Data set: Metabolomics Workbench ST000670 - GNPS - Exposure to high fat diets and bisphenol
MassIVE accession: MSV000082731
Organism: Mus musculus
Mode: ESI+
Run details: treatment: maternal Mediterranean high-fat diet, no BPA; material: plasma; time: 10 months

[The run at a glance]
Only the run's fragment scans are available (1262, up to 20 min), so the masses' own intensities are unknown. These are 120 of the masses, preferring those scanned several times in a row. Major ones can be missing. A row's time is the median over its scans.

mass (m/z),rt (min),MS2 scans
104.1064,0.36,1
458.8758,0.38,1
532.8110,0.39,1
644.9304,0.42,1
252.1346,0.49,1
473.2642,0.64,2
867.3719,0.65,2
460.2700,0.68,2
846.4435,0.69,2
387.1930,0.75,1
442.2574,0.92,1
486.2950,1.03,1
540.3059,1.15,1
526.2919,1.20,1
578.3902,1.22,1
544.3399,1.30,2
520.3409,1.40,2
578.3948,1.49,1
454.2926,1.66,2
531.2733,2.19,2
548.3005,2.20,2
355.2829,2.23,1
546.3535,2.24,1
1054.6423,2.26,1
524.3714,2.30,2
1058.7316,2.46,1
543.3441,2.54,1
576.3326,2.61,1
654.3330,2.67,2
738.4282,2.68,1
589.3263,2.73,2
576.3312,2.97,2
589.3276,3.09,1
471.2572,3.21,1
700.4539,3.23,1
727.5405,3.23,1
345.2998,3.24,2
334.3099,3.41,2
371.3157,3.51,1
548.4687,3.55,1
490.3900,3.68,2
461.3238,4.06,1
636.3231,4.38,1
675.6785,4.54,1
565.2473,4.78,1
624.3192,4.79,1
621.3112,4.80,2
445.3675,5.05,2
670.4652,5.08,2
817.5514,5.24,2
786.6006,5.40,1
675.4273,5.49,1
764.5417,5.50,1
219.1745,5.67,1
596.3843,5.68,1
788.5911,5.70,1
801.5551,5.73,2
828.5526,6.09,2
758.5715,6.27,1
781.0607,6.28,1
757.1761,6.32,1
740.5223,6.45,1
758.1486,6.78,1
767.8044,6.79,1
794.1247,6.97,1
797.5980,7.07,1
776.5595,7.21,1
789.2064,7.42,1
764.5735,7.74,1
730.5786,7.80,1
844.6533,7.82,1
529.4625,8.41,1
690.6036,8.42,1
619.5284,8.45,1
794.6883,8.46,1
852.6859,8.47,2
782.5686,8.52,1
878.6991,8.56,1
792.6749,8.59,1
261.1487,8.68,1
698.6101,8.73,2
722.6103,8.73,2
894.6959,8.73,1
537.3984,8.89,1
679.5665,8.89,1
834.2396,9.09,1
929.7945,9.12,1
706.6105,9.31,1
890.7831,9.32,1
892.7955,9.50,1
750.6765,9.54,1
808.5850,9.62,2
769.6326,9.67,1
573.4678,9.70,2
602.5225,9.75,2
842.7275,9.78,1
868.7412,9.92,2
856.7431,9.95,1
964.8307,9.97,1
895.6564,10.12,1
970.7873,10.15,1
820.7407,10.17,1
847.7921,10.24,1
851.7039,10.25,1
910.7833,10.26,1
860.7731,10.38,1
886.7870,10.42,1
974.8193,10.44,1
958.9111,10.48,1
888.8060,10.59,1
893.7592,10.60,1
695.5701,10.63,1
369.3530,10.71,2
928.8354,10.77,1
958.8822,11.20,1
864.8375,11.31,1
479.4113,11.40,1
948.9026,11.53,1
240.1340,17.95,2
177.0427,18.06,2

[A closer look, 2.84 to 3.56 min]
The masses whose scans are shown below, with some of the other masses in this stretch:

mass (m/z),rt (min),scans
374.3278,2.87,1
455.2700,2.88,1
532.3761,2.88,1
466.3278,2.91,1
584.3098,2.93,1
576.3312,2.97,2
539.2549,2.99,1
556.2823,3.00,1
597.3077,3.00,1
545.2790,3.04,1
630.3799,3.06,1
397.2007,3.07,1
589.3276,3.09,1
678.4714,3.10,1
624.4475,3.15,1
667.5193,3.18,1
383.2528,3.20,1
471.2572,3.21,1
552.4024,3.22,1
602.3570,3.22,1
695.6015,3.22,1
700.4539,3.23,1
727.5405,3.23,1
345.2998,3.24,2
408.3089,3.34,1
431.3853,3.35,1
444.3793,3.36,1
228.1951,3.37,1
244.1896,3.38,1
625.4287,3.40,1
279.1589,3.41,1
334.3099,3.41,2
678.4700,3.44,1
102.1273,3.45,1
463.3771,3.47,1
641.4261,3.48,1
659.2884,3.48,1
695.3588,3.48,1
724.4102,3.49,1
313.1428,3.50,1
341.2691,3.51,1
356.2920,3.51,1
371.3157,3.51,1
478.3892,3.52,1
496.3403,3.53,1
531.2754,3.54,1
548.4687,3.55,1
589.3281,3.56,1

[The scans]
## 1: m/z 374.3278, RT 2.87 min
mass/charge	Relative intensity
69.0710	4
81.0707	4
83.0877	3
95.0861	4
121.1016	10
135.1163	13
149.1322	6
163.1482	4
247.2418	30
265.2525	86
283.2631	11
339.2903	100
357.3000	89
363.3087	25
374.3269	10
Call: [M+NH4]+ of MG 18:1, C21H40O4. Confidence 0.90.
Peak assignments:
95.0861: C7H11+
121.1016: C9H13+
135.1163: C10H15+
149.1322: C11H17+
247.2418: C18H31+
265.2525: C18H33O+
283.2631: C18H35O2+ loss of C3H9NO2
339.2903: C21H39O3+ loss of H2O + NH3
357.3000: C21H41O4+ loss of NH3
374.3269: C21H44NO4+ (precursor)

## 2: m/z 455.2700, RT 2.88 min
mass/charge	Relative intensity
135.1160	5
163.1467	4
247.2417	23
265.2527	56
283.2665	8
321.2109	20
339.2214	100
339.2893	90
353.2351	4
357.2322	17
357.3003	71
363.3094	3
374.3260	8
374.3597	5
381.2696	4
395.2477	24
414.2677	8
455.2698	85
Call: Mass differences fit C2H4O2 to 395.2477. Tentative formulas, best first: C21H45O6P2+ 0.58. Top candidate: [M+H]+ of C21H44O6P2. If C21H45O6P2+: fragment formulas: 395.2477 C19H41O4P2+, 381.2696 C19H43O3P2+, 357.2322 C16H39O4P2+, 339.2893 C21H39O3+, 339.2214 C16H37O3P2+, 265.2527 C18H33O+, 247.2417 C18H31+, 135.1160 C10H15+. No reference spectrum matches.

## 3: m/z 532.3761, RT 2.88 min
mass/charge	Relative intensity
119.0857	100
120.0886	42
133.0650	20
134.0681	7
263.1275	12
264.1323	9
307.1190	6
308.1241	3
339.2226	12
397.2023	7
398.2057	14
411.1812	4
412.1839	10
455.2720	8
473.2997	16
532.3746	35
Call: Mass differences fit C3H9N to 473.2997. Fragments with one fitting formula: 119.0857 C9H11+. No formula scored well. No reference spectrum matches.

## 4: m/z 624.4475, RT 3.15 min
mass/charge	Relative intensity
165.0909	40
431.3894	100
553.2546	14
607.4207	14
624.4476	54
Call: Likely formula C35H58O8 ([M+NH4]+, ion C35H62NO8+). Confidence 1.00. Likely class: Prenol lipids.
Peak assignments:
165.0909: C10H13O2+
431.3894: C29H51O2+ loss of C6H11NO6
607.4207: C35H59O8+ loss of NH3
624.4476: C35H62NO8+ (precursor)
Possible structures for C35H58O8 [M+NH4]+ (probability):
Cc1c(C)c2c(c(C)c1OC1OC(C(=O)O)C(O)C(O)C1O)CCC(C)(CCCC(C)CCCC(C)CCCC(C)C)O2 (in silico) (23%)
something else (77%)

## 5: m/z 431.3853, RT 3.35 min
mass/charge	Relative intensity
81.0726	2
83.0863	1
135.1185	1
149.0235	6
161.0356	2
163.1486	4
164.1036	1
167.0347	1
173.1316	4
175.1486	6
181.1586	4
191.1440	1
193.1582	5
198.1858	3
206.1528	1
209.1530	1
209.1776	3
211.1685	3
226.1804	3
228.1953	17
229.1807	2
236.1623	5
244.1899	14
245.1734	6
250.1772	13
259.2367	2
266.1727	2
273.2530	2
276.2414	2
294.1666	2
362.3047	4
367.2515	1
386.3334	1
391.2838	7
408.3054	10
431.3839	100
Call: Fragments with one fitting formula: 163.1486 C12H19+, 135.1185 C10H15+, 83.0863 C6H11+. No formula scored well. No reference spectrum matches.

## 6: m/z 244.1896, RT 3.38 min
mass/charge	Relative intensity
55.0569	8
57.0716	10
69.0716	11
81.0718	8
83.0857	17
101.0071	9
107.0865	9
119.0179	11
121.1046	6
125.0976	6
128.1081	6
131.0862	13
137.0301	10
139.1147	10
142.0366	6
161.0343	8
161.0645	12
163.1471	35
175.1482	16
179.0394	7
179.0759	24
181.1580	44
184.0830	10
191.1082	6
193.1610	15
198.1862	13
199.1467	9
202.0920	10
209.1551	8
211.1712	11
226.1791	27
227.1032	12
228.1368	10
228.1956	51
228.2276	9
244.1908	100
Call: The ion is C13H26NO3+. A better scan would help confirm this.

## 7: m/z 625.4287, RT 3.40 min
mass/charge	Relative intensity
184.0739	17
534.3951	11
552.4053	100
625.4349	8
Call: Tentative formulas, best first: C35H61O9+ 0.09. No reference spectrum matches.

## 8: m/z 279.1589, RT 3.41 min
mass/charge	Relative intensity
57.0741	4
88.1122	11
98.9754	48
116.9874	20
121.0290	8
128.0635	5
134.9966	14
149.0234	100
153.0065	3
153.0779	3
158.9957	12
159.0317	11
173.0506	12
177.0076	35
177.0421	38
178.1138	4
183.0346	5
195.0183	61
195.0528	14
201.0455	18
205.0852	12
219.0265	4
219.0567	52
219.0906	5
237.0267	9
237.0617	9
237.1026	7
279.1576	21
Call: The ion is C16H23O4+. May be an in-source fragment. Some main peaks are unassigned, so the spectrum may be mixed.

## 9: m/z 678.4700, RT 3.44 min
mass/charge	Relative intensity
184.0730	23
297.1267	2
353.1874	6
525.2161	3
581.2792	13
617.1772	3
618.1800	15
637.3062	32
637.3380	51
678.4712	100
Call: Tentative composition C35H69NO9P+. A better scan would help confirm this.

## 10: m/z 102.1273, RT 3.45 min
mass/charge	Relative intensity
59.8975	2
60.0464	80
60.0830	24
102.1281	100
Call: Tentative composition C6H16N+.

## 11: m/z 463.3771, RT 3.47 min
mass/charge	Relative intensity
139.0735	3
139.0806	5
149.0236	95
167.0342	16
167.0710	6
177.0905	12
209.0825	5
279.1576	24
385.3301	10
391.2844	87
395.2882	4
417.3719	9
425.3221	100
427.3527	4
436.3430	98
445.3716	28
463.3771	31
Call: Likely formula C29H50O4 ([M+H]+, ion C29H51O4+). Confidence 0.77.
Peak assignments:
149.0236: C8H5O3+
167.0342: C8H7O4+
167.0710: C9H11O3+
177.0905: C11H13O2+
209.0825: C11H13O4+
279.1576: C16H23O4+ loss of C13H28
385.3301: C23H45O4+ loss of C6H6
391.2844: C24H39O4+ loss of C5H12
417.3719: C28H49O2+ loss of CH2O2
445.3716: C29H49O3+ loss of H2O
463.3771: C29H51O4+ (precursor)

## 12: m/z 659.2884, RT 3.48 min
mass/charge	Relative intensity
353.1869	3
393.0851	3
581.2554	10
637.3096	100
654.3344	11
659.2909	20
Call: Tentative composition C33H50NaO8P2+. Some main peaks are unassigned, so the spectrum may be mixed.

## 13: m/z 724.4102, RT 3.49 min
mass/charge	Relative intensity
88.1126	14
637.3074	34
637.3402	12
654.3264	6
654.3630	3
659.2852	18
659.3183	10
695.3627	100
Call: Fragments with one fitting formula: 88.1126 C5H14N+. Tentative formulas, best first: C41H58NO10+ 0.08. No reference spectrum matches.

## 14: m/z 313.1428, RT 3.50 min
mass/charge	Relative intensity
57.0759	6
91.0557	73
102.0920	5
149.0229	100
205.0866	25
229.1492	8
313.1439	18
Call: Likely Benzyl butyl phthalate, CCCCOC(=O)c1ccccc1C(=O)OCc1ccccc1 or a close isomer (C19H20O4, [M+H]+). Confidence 0.81. Likely class: Benzene and substituted derivatives.
Peak assignments:
91.0557: C7H7+
149.0229: C8H5O3+ loss of C11H16O
205.0866: C12H13O3+ loss of C7H8O
313.1439: C19H21O4+ (precursor)
Possible structures for C19H20O4 [M+H]+ (probability):
Benzyl butyl phthalate, CCCCOC(=O)c1ccccc1C(=O)OCc1ccccc1 (45%)
something else (55%)

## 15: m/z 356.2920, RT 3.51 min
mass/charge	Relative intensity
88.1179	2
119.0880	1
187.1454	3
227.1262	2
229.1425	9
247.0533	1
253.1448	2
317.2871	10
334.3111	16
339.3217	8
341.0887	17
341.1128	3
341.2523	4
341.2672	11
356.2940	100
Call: The ion is C22H39NNaO+. This ion alone may not settle the call.

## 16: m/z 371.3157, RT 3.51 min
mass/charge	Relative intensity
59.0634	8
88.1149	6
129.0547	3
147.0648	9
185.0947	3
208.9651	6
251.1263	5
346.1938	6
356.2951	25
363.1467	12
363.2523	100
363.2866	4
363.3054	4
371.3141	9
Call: The ion is C22H43O4+. A better scan would help confirm this. Some main peaks are unassigned, so the spectrum may be mixed.

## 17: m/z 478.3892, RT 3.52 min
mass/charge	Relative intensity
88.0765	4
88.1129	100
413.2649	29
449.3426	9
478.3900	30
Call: Tentative composition C29H52NO4+. A better scan would help confirm this. Confidence 0.90.
Peak assignments:
88.1129: C5H14N+
478.3900: C29H52NO4+ (precursor)

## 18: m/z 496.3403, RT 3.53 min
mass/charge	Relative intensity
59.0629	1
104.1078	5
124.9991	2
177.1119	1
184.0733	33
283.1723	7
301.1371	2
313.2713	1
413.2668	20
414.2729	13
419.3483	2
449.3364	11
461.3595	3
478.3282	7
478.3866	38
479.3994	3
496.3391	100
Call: [M+H]+ of LPC 16:0, C24H50NO7P (rule-based lipid annotation).
Peak assignments:
104.1078: C5H14NO+
124.9991: C2H6O4P+
184.0733: C5H15NO4P+
413.2668: C19H42O7P+ loss of C5H9N
478.3282: C24H49NO6P+ loss of H2O
496.3391: C24H51NO7P+ (precursor)

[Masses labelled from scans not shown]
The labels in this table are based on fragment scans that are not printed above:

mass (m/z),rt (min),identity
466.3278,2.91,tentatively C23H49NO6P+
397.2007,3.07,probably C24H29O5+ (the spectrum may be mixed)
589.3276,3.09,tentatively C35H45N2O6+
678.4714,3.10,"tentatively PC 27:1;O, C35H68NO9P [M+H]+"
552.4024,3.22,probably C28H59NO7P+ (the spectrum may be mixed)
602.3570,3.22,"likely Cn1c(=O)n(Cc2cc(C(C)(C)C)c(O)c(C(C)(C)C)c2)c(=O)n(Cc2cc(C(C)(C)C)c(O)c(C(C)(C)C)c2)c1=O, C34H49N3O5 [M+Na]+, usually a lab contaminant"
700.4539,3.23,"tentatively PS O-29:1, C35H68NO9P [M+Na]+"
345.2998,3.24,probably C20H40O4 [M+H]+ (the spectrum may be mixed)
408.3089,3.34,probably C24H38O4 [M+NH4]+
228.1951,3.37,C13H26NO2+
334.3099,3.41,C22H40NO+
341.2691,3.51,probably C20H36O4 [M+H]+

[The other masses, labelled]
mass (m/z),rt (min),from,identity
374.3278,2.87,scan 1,"MG 18:1, C21H40O4 [M+NH4]+"
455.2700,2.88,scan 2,unknown
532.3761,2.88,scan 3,unknown
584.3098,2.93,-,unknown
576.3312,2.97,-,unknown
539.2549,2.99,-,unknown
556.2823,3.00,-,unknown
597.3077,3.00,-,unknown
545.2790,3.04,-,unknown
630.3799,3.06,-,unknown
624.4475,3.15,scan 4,probably C35H58O8 [M+NH4]+
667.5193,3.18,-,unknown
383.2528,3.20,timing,probably [M+K]+ of the molecule that gives 345.2998 (C20H40O4)
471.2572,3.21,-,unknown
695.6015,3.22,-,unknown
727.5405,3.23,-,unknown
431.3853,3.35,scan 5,unknown
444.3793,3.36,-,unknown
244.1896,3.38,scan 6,probably C13H26NO3+
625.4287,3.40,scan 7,unknown
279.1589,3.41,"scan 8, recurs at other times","probably C16H23O4+ (the spectrum may be mixed) (perhaps background, or a peak's tail)"
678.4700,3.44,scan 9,tentatively C35H69NO9P+
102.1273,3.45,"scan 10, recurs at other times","tentatively C6H16N+ (perhaps background, or a peak's tail)"
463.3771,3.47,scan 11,probably C29H50O4 [M+H]+
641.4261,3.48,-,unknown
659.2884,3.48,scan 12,tentatively C33H50NaO8P2+ (the spectrum may be mixed)
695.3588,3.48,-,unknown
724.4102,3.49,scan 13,unknown
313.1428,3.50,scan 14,"likely Benzyl butyl phthalate or an isomer, C19H20O4 [M+H]+, usually a lab contaminant"
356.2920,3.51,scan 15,probably C22H39NNaO+
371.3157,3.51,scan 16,probably C22H43O4+ (the spectrum may be mixed)
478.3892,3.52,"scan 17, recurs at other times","tentatively C29H52NO4+ (perhaps background, or a peak's tail)"
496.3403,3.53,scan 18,"LPC 16:0, C24H50NO7P [M+H]+"
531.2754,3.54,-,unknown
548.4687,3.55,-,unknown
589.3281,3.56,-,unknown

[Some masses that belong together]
- At 3.24 min, 2 masses probably come from one molecule, C20H40O4: 345.2998 [M+H]+ and 383.2528 [M+K]+.